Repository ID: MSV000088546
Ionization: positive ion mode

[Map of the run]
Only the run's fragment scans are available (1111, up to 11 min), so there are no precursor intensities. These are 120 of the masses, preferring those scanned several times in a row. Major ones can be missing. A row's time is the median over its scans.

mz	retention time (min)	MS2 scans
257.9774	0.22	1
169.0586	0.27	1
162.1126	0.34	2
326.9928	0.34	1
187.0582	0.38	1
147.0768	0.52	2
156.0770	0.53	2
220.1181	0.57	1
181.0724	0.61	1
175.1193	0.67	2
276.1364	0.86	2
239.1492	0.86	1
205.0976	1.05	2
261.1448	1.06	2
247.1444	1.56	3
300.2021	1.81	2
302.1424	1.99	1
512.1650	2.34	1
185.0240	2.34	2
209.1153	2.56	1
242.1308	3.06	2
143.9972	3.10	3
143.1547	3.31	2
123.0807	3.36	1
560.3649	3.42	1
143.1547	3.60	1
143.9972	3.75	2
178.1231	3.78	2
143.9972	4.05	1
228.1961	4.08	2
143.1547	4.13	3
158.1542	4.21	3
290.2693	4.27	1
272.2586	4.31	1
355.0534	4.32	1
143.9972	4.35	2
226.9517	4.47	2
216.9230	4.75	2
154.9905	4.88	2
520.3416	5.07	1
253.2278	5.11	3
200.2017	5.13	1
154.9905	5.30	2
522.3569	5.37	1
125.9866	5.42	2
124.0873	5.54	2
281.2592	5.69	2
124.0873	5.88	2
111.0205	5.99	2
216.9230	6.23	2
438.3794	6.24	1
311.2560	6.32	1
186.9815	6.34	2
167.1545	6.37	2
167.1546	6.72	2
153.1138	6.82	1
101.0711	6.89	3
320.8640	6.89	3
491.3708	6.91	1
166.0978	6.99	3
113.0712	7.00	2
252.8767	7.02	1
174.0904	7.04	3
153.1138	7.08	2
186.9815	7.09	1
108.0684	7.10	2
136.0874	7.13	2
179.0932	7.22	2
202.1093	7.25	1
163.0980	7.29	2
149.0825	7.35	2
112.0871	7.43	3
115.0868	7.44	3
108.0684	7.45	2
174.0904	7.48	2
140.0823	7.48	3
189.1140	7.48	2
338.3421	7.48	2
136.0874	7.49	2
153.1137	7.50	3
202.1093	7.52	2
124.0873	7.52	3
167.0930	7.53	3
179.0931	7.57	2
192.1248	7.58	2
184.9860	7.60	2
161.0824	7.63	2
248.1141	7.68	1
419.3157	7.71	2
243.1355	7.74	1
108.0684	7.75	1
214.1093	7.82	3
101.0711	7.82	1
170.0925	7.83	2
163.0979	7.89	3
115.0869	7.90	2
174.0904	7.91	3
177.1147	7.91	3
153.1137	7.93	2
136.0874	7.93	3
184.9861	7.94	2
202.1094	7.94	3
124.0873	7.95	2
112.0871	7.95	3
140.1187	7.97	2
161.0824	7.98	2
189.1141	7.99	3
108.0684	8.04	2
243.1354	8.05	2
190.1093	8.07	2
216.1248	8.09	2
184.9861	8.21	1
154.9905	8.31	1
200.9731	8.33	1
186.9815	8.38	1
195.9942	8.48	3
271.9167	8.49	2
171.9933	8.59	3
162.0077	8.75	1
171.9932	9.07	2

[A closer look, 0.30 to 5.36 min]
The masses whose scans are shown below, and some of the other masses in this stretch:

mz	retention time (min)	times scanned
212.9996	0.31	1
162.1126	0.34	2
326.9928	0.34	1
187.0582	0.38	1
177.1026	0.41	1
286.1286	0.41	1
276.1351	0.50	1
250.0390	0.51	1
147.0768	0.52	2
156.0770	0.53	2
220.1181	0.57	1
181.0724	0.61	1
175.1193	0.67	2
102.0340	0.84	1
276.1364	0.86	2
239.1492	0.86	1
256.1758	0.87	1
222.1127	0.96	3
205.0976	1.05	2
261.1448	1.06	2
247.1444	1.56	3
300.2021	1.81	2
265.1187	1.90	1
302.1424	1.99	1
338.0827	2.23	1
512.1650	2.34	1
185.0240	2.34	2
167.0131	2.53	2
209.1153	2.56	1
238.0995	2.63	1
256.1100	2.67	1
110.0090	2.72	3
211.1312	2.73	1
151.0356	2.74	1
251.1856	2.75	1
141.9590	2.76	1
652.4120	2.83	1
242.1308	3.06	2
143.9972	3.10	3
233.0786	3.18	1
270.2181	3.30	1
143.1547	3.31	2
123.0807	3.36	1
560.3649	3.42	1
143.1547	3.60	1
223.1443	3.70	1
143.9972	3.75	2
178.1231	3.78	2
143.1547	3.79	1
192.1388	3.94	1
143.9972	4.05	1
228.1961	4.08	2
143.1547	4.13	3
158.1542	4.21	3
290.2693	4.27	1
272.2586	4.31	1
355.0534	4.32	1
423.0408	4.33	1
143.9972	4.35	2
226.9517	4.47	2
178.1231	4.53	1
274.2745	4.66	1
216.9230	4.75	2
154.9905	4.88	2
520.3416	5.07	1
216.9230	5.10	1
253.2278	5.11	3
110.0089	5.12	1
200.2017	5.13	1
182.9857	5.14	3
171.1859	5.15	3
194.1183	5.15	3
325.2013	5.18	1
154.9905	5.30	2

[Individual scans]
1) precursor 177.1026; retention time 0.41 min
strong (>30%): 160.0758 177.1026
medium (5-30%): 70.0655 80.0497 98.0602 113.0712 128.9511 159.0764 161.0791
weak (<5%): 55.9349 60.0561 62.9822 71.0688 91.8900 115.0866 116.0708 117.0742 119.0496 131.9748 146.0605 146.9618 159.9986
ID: Composition C10H13N2O+; not identified further. Estimated probability 0.92.
Fragment ions: m/z 177.1026 precursor; m/z 160.0758 C10H10NO+ (NH3 lost); m/z 146.0605 C9H8NO+ (CH5N lost); m/z 119.0496 C8H7O+ (C2H6N2 lost); m/z 113.0712 C5H9N2O+ (C5H4 lost); m/z 98.0602 C5H8NO+ (C5H5N lost); m/z 80.0497 C5H6N+ (C5H7NO lost); m/z 70.0655 C4H8N+ (C6H5NO lost)

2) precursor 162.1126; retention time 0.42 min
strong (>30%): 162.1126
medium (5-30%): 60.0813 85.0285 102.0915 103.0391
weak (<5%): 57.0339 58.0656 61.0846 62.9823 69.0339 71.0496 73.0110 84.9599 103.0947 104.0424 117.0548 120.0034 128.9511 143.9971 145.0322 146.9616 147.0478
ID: Composition C7H16NO3+; not identified further. Estimated probability 1.00.
Fragment ions: m/z 162.1126 precursor; m/z 117.0548 C5H9O3+ (C2H7N lost); m/z 103.0391 C4H7O3+ (C3H9N lost); m/z 102.0915 C5H12NO+ (C2H4O2 lost); m/z 85.0285 C4H5O2+; m/z 69.0339 C4H5O+; m/z 60.0813 C3H10N+ (C4H6O3 lost)

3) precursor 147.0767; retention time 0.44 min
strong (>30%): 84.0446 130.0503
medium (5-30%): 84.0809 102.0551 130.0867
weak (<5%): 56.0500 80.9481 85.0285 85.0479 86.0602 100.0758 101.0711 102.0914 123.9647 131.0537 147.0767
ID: Putatively Glutamine (C5H10N2O3, [M+H]+): N=C(O)CCC(N)C(=O)O.
Fragment ions: m/z 147.0767 precursor; m/z 130.0503 C5H8NO3+ (NH3 lost); m/z 102.0551 C4H8NO2+ (CH3NO lost); m/z 101.0711 C4H9N2O+ (CH2O2 lost); m/z 85.0285 C4H5O2+ (CH6N2O lost); m/z 84.0446 C4H6NO+ (CH5NO2 lost); m/z 56.0500 C3H6N+ (C2H5NO3 lost)

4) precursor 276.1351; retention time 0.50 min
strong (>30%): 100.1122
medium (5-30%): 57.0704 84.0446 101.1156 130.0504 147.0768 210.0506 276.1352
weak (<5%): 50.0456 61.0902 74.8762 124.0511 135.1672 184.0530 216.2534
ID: Ion C14H18N3O3+; neutral C14H17N3O3, RDBE 8; structure open.
Fragment ions: m/z 276.1352 precursor; m/z 147.0768 C5H11N2O3+ (C9H7N lost); m/z 130.0504 C5H8NO3+ (C9H10N2 lost); m/z 100.1122 C6H14N+ (C8H4N2O3 lost); m/z 84.0446 C4H6NO+ (C10H12N2O2 lost); m/z 57.0704 C4H9+

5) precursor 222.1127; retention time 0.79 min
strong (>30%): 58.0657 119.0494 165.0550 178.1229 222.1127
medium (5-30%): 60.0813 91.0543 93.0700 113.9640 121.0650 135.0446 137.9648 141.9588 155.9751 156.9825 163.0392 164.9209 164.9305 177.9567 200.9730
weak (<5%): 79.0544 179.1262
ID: Composition C12H16NO3+; not identified further. Estimated probability 1.00.
Fragment ions: m/z 222.1127 precursor; m/z 178.1229 C11H16NO+ (CO2 lost); m/z 165.0550 C9H9O3+ (C3H7N lost); m/z 163.0392 C9H7O3+ (C3H9N lost); m/z 135.0446 C8H7O2+ (C4H9NO lost); m/z 121.0650 C8H9O+ (C4H7NO2 lost); m/z 119.0494 C8H7O+ (C4H9NO2 lost); m/z 93.0700 C7H9+ (C5H7NO3 lost); m/z 91.0543 C7H7+ (C5H9NO3 lost); m/z 79.0544 C6H7+ (C6H9NO3 lost); m/z 60.0813 C3H10N+ (C9H6O3 lost); m/z 58.0657 C3H8N+ (C9H8O3 lost)

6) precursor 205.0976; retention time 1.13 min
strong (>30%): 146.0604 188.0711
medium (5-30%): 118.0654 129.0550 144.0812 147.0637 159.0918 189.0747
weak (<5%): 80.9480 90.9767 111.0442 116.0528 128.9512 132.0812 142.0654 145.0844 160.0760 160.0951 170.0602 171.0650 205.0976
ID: Putatively Tryptophan (C11H12N2O2, [M+H]+): NC(Cc1c[nH]c2ccccc12)C(=O)O Could also be O=C(O)CNCc1c[nH]c2ccccc12.
Fragment ions: m/z 205.0976 precursor; m/z 188.0711 C11H10NO2+ (NH3 lost); m/z 170.0602 C11H8NO+ (H2O + NH3 lost); m/z 160.0760 C10H10NO+ (CH3NO lost); m/z 159.0918 C10H11N2+ (CH2O2 lost); m/z 146.0604 C9H8NO+ (C2H5NO lost); m/z 144.0812 C10H10N+ (CH3NO2 lost); m/z 142.0654 C10H8N+ (CH5NO2 lost); m/z 132.0812 C9H10N+ (C2H3NO2 lost); m/z 118.0654 C8H8N+ (C3H5NO2 lost)

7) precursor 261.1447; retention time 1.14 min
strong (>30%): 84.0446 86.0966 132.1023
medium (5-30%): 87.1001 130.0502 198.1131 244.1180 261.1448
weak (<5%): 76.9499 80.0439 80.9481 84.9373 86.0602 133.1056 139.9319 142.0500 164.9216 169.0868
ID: [M+H]+, C11H20N2O5, CC(C)CC(NC(=O)CCC(N)C(=O)O)C(=O)O, gamma-Glutamylleucine [level 2] No standard was run, so an isomer is possible. Compound class: Organic acids and derivatives > Carboxylic acids and derivatives.
Fragment ions: m/z 261.1448 precursor; m/z 244.1180 C11H18NO5+ (NH3 lost); m/z 198.1131 C10H16NO3+ (CH5NO2 lost); m/z 169.0868 C9H13O3+ (C2H8N2O2 lost); m/z 142.0500 C6H8NO3+ (C5H13NO2 lost); m/z 132.1023 C6H14NO2+ (C5H7NO3 lost); m/z 130.0502 C5H8NO3+ (C6H13NO2 lost); m/z 86.0966 C5H12N+ (C6H9NO5 lost); m/z 86.0602 C4H8NO+ (C7H13NO4 lost); m/z 84.0446 C4H6NO+ (C7H15NO4 lost)

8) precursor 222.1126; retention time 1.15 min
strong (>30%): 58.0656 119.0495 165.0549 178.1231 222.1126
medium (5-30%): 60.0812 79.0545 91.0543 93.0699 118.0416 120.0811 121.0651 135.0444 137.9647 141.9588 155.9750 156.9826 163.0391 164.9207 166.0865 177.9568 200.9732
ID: Composition C12H16NO3+; not identified further. Estimated probability 1.00.
Fragment ions: m/z 222.1126 precursor; m/z 178.1231 C11H16NO+ (CO2 lost); m/z 166.0865 C9H12NO2+ (C3H4O lost); m/z 165.0549 C9H9O3+ (C3H7N lost); m/z 163.0391 C9H7O3+ (C3H9N lost); m/z 135.0444 C8H7O2+ (C4H9NO lost); m/z 121.0651 C8H9O+ (C4H7NO2 lost); m/z 120.0811 C8H10N+ (C4H6O3 lost); m/z 119.0495 C8H7O+ (C4H9NO2 lost); m/z 93.0699 C7H9+ (C5H7NO3 lost); m/z 91.0543 C7H7+ (C5H9NO3 lost); m/z 79.0545 C6H7+ (C6H9NO3 lost); m/z 60.0812 C3H10N+ (C9H6O3 lost); m/z 58.0656 C3H8N+ (C9H8O3 lost)

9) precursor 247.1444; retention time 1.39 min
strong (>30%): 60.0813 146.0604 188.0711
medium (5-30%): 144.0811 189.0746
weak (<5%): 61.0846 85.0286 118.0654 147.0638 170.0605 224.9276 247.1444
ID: C14H18N2O2, seen as [M+H]+. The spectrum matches Hypaphorine, C[N+](C)(C)C(Cc1c[nH]c2ccccc12)C(=O)[O-] (MSI level 2). Belongs to Carboxylic acids and derivatives.
Fragment ions: m/z 247.1444 precursor; m/z 188.0711 C11H10NO2+ (C3H9N lost); m/z 170.0605 C11H8NO+; m/z 146.0604 C9H8NO+ (C5H11NO lost); m/z 144.0811 C10H10N+ (C4H9NO2 lost); m/z 118.0654 C8H8N+ (*c1c[nH]c2ccccc12); m/z 60.0813 C3H10N+ protonated trimethylamine

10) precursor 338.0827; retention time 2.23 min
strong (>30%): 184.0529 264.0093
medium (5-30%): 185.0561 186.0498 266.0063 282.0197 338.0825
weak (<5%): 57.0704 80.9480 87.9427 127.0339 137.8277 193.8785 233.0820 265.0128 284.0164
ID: Ion C13H21ClNO5S+, likely [M+H]+ of C13H20ClNO5S; structure open. Estimated probability 0.99.
Fragment ions: m/z 338.0825 precursor; m/z 282.0197 C9H13ClNO5S+ (C4H8 lost); m/z 264.0093 C9H11ClNO4S+ (C4H10O lost); m/z 186.0498 C12H10S+•; m/z 184.0529 C9H11ClNO+ (C4H10O4S lost); m/z 57.0704 C4H9+

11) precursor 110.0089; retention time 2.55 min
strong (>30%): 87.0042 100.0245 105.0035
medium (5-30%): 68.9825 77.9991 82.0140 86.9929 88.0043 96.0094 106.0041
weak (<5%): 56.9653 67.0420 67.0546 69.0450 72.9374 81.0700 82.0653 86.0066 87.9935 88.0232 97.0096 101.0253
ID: Probably not a sample metabolite as such: magnesium adduct ion, MgC3H4NO2+. Estimated probability 0.94.

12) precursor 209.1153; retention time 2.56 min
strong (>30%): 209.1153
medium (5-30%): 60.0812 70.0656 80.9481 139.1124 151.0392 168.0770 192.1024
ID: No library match. Formula: undetermined. Fragments with one fitting formula: 168.0770 C7H10N3O2+, 139.1124 C9H15O+, 70.0656 C4H8N+, 60.0812 C3H10N+.

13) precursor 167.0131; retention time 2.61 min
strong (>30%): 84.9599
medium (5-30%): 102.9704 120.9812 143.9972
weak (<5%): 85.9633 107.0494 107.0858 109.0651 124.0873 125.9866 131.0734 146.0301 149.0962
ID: Likely inorganic or metal-containing ion. Estimated probability 0.80.

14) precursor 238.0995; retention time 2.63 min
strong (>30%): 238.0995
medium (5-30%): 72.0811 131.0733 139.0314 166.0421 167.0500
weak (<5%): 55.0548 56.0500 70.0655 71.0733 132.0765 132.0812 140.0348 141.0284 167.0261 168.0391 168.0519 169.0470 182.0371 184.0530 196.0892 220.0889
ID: Composition C13H17ClNO+; not identified further. Estimated probability 1.00.
Fragment ions: m/z 238.0995 precursor; m/z 220.0889 C13H15ClN+ (H2O lost); m/z 196.0892 C11H15ClN+ (C2H2O lost); m/z 184.0530 C9H11ClNO+ (C4H6 lost); m/z 182.0371 C9H9ClNO+ (C4H8 lost); m/z 167.0500 C9H10ClN+•; m/z 167.0261 C9H8ClO+ (C4H9N lost); m/z 166.0421 C9H9ClN+ (C4H8O lost); m/z 139.0314 C8H8Cl+ (C5H9NO lost); m/z 132.0812 C9H10N+ (C4H7ClO lost); m/z 131.0733 C9H9N+•; m/z 72.0811 C4H10N+ (C9H7ClO lost); m/z 70.0655 C4H8N+ (C9H9ClO lost); m/z 56.0500 C3H6N+ (C10H11ClO lost); m/z 55.0548 C4H7+ (C9H10ClNO lost)

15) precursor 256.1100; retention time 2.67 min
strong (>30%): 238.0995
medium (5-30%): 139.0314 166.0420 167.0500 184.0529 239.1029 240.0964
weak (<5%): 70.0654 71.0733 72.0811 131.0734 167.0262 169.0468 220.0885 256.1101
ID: [M+H]+, C13H18ClNO2, CC1NC(C)(C)COC1(O)c1cccc(Cl)c1, Radafaxine [level 2] Could also be hydroxybupropion (CC(NC(C)(C)CO)C(=O)c1cccc(Cl)c1). Belongs to Organoheterocyclic compounds / Oxazinanes.
Fragment ions: m/z 256.1101 precursor; m/z 238.0995 C13H17ClNO+ (H2O lost); m/z 220.0885 C13H15ClN+ (2 H2O lost); m/z 184.0529 C9H11ClNO+ (C4H8O lost); m/z 167.0500 C9H10ClN+•; m/z 167.0262 C9H8ClO+ (C4H11NO lost); m/z 166.0420 C9H9ClN+ (C4H10O2 lost); m/z 139.0314 C8H8Cl+ (C5H11NO2 lost); m/z 72.0811 C4H10N+ (C9H9ClO2 lost)

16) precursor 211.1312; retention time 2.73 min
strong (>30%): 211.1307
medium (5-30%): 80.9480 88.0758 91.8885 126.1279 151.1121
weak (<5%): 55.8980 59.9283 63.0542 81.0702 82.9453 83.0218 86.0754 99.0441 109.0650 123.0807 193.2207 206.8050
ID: Tentative composition C10H20NaO3+. This ion alone may not settle the call.

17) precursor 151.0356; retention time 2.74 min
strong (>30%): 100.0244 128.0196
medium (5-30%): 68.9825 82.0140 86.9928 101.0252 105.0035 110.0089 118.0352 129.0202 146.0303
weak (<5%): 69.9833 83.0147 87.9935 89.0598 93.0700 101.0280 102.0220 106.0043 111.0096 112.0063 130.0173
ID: Probably not a sample metabolite as such: magnesium adduct ion, MgC5H7N2O2+. Estimated probability 0.79.

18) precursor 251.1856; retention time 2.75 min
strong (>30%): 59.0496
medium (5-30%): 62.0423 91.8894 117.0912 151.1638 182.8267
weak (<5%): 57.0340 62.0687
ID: [M+H]+ of C12H26O5; best candidate, uncertain: Tetrapropylene glycol, CC(O)COC(C)COC(C)COC(C)CO. Estimated probability 0.51. Class: Organooxygen compounds.
Fragment ions: m/z 117.0912 C6H13O2+ (C6H14O3 lost); m/z 59.0496 C3H7O+ (C9H20O4 lost); m/z 57.0340 C3H5O+
Possible structures for C12H26O5 [M+H]+ (probability): Tetrapropylene glycol, CC(O)COC(C)COC(C)COC(C)CO, p=0.51; CC(O)COCC(C)OC(C)COCC(C)O, p=0.07; 1-[2-[2-(2-hydroxypropoxy)propoxy]propoxy]propan-2-ol, CC(O)COCC(C)OCC(C)OCC(C)O, p=0.06; 3-[3-[3-(3-hydroxypropoxy)propoxy]propoxy]propan-1-ol, OCCCOCCCOCCCOCCCO, p=0.04; not listed, p=0.32

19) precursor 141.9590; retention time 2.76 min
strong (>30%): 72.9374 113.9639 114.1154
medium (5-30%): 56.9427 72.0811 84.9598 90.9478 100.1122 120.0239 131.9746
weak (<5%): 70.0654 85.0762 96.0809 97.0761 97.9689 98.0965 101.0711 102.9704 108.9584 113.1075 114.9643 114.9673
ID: Likely inorganic or metal-containing ion. Estimated probability 0.80.

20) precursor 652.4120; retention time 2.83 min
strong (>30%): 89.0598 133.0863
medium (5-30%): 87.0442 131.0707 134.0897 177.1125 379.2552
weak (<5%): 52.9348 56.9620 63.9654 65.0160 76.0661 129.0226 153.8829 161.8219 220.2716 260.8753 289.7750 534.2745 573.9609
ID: [M+NH4]+ of C28H58O15, probably HO-PEG14-OH, OCCOCCOCCOCCOCCOCCOCCOCCOCCOCCOCCOCCOCCOCCO. A better scan would help confirm this. Estimated probability 0.71.
Fragment ions: m/z 177.1125 C8H17O4+ (*CCOCCOCCOCCO); m/z 133.0863 C6H13O3+ (*CCOCCOCCO); m/z 131.0707 C6H11O3+; m/z 89.0598 C4H9O2+ (*CCOCCO); m/z 87.0442 C4H7O2+
Possible structures for C28H58O15 [M+NH4]+ (probability): HO-PEG14-OH, OCCOCCOCCOCCOCCOCCOCCOCCOCCOCCOCCOCCOCCOCCO, p=0.71; not listed, p=0.29

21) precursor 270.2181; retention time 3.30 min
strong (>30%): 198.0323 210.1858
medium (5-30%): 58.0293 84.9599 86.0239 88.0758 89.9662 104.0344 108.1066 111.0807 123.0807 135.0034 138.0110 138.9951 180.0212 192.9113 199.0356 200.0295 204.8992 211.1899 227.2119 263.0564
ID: Composition C14H28N3O2+; not identified further. A better scan would help confirm this.

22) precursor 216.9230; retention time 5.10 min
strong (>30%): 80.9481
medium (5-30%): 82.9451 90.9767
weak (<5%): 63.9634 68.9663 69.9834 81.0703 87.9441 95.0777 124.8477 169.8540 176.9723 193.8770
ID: Probably not a sample metabolite as such: salt cluster ion, C2O2ClF3Na3+. Estimated probability 0.97.

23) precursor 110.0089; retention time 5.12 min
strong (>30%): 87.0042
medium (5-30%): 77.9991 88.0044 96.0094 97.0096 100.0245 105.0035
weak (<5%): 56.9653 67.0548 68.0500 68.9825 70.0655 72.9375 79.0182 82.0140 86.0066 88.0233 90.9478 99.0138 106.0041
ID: Probably not a sample metabolite as such: magnesium adduct ion, MgC3H4NO2+. Estimated probability 0.94.

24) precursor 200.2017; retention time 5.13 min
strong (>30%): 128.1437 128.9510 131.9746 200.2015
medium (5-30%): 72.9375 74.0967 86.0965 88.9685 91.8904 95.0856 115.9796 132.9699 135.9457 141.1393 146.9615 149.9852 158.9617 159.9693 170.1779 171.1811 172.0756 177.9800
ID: Composition C12H26NO+; not identified further. A better scan would help confirm this. Some main peaks are unassigned, so the spectrum may be mixed.

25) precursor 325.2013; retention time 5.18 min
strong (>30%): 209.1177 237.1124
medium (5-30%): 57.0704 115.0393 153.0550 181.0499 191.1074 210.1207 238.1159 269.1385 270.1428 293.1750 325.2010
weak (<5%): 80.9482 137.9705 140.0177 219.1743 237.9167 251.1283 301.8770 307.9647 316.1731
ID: Ion C18H29O5+, likely [M+H]+ of C18H28O5; structure open. Estimated probability 0.81.
Fragment ions: m/z 325.2010 precursor; m/z 293.1750 C17H25O4+ (CH4O lost); m/z 269.1385 C14H21O5+ (C4H8 lost); m/z 237.1124 C13H17O4+ (C5H12O lost); m/z 219.1743 C15H23O+ (C3H6O4 lost); m/z 209.1177 C12H17O3+ (C6H12O2 lost); m/z 191.1074 C12H15O2+ (C6H14O3 lost); m/z 181.0499 C9H9O4+ (C9H20O lost); m/z 153.0550 C8H9O3+ (C10H20O2 lost); m/z 115.0393 C5H7O3+; m/z 57.0704 C4H9+

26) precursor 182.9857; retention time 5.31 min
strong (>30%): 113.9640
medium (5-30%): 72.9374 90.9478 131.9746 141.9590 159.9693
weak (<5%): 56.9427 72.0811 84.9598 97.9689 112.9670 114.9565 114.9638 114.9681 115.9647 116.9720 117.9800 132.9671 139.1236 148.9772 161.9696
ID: Likely inorganic or metal-containing ion. Estimated probability 0.80.

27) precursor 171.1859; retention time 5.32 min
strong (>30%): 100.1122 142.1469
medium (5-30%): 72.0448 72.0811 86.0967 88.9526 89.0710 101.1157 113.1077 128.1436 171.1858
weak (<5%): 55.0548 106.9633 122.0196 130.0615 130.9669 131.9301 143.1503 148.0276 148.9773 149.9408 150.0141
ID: Ion C10H23N2+, likely [M+H]+ of C10H22N2; structure open. Estimated probability 0.89.
Fragment ions: m/z 171.1858 precursor; m/z 128.1436 C8H18N+ (C2H5N lost); m/z 113.1077 C6H13N2+ (C4H10 lost); m/z 100.1122 C6H14N+ (C4H9N lost); m/z 86.0967 C5H12N+ (C5H11N lost); m/z 72.0811 C4H10N+ (C6H13N lost)
Possible structures for C10H22N2 [M+H]+ (probability): N,N,N',N'-tetraethylethene-1,2-diamine, CCN(C=CN(CC)CC)CC, p=0.17; not listed, p=0.83

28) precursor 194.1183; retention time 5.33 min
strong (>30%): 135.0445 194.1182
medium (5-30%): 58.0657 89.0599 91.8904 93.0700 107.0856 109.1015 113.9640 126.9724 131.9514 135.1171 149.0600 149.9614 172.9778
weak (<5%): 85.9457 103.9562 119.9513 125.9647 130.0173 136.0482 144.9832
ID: Tentative composition C11H16NO2+. Estimated probability 0.62.
Fragment ions: m/z 194.1182 precursor; m/z 149.0600 C9H9O2+ (C2H7N lost); m/z 135.1171 C10H15+ (CHNO2 lost); m/z 135.0445 C8H7O2+ (C3H9N lost); m/z 109.1015 C8H13+ (C3H3NO2 lost); m/z 107.0856 C8H11+ (C3H5NO2 lost); m/z 93.0700 C7H9+ (C4H7NO2 lost); m/z 58.0657 C3H8N+ (C8H8O2 lost)
Possible structures (probability): (3-carboxyphenyl)methyl-trimethylazanium, C[N+](C)(C)Cc1cccc(C(=O)O)c1 as [M]+, p=0.34; (4-carboxyphenyl)methyl-trimethylazanium, C[N+](C)(C)Cc1ccc(C(=O)O)cc1 as [M]+, p=0.12; 1,3-Benzodioxolylbutanamine, CCC(N)Cc1ccc2c(c1)OCO2 as [M+H]+, p=0.05; not listed, p=0.49

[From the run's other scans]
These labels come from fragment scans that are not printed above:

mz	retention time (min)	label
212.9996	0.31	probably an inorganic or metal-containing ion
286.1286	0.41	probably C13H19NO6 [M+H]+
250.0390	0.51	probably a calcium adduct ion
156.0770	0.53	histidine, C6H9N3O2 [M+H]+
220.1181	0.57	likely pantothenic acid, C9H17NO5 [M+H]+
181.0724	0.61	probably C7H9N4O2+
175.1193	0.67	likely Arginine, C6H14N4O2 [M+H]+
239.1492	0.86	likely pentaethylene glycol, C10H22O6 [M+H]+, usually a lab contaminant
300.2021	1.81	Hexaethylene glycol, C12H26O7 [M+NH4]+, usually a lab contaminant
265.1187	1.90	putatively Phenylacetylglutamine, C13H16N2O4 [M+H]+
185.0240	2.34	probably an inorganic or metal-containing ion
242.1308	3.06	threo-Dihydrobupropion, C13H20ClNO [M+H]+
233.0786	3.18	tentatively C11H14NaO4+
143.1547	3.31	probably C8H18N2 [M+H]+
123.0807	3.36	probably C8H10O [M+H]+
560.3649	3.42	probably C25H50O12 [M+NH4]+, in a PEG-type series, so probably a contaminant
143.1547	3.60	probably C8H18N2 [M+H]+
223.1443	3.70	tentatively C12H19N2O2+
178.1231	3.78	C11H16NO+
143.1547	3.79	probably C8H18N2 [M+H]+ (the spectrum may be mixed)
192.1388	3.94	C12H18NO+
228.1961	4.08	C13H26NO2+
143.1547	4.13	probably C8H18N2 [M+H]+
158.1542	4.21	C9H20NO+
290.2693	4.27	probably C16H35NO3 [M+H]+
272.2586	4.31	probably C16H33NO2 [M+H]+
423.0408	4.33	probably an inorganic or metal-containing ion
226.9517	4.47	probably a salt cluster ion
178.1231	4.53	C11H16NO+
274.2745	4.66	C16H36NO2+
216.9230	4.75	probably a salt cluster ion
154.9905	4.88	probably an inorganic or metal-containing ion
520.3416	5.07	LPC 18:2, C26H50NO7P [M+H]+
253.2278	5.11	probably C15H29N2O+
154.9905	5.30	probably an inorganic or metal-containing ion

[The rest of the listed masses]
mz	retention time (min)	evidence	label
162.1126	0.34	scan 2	C7H16NO3+
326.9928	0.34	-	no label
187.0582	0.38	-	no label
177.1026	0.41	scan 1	C10H13N2O+
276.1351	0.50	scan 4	C14H18N3O3+
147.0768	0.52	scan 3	putatively Glutamine, C5H10N2O3 [M+H]+
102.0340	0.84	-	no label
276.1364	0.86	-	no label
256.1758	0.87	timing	probably [M+NH4]+ of the molecule that gives 239.1492 (likely pentaethylene glycol), usually a lab contaminant
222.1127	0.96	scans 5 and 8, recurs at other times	C12H16NO3+ (perhaps background, or a peak's tail)
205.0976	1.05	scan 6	putatively Tryptophan or an isomer, C11H12N2O2 [M+H]+
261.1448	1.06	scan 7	putatively gamma-Glutamylleucine or an isomer, C11H20N2O5 [M+H]+
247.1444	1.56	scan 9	putatively Hypaphorine, C14H18N2O2 [M+H]+
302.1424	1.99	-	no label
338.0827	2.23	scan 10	probably C13H20ClNO5S [M+H]+
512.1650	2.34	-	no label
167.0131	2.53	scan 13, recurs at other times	probably an inorganic or metal-containing ion (perhaps background, or a peak's tail)
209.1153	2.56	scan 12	no label
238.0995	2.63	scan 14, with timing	probably [M+H-H2O]+ of the molecule that gives 256.1100 (putatively Radafaxine or an isomer)
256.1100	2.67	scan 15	putatively Radafaxine or an isomer, C13H18ClNO2 [M+H]+
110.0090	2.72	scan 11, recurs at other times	probably a magnesium adduct ion (perhaps background, or a peak's tail)
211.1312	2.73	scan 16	tentatively C10H20NaO3+
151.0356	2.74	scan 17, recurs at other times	probably a magnesium adduct ion (perhaps background, or a peak's tail)
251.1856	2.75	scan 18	tentatively Tetrapropylene glycol, C12H26O5 [M+H]+, usually a lab contaminant
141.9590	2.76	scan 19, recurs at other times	probably an inorganic or metal-containing ion (perhaps background, or a peak's tail)
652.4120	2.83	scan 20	likely HO-PEG14-OH, C28H58O15 [M+NH4]+, usually a lab contaminant
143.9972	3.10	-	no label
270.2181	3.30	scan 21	probably C14H28N3O2+
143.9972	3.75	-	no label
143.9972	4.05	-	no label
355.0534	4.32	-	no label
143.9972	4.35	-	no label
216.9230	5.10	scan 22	probably a salt cluster ion
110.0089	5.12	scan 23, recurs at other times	probably a magnesium adduct ion (perhaps background, or a peak's tail)
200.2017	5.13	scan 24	probably C12H26NO+ (the spectrum may be mixed)
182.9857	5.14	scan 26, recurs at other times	probably an inorganic or metal-containing ion (perhaps background, or a peak's tail)
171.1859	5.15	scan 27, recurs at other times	probably C10H22N2 [M+H]+ (perhaps background, or a peak's tail)
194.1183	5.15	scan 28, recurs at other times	tentatively C11H16NO2+ (perhaps background, or a peak's tail)
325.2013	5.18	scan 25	probably C18H28O5 [M+H]+

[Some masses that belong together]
- At 0.86 min, 2 masses probably come from one molecule, likely pentaethylene glycol (C10H22O6), usually a lab contaminant: 239.1492 [M+H]+ and 256.1758 [M+NH4]+.
- At 2.67 min, 2 masses probably come from one molecule, putatively Radafaxine or an isomer (C13H18ClNO2): 256.1100 [M+H]+ and 238.0995 [M+H-H2O]+.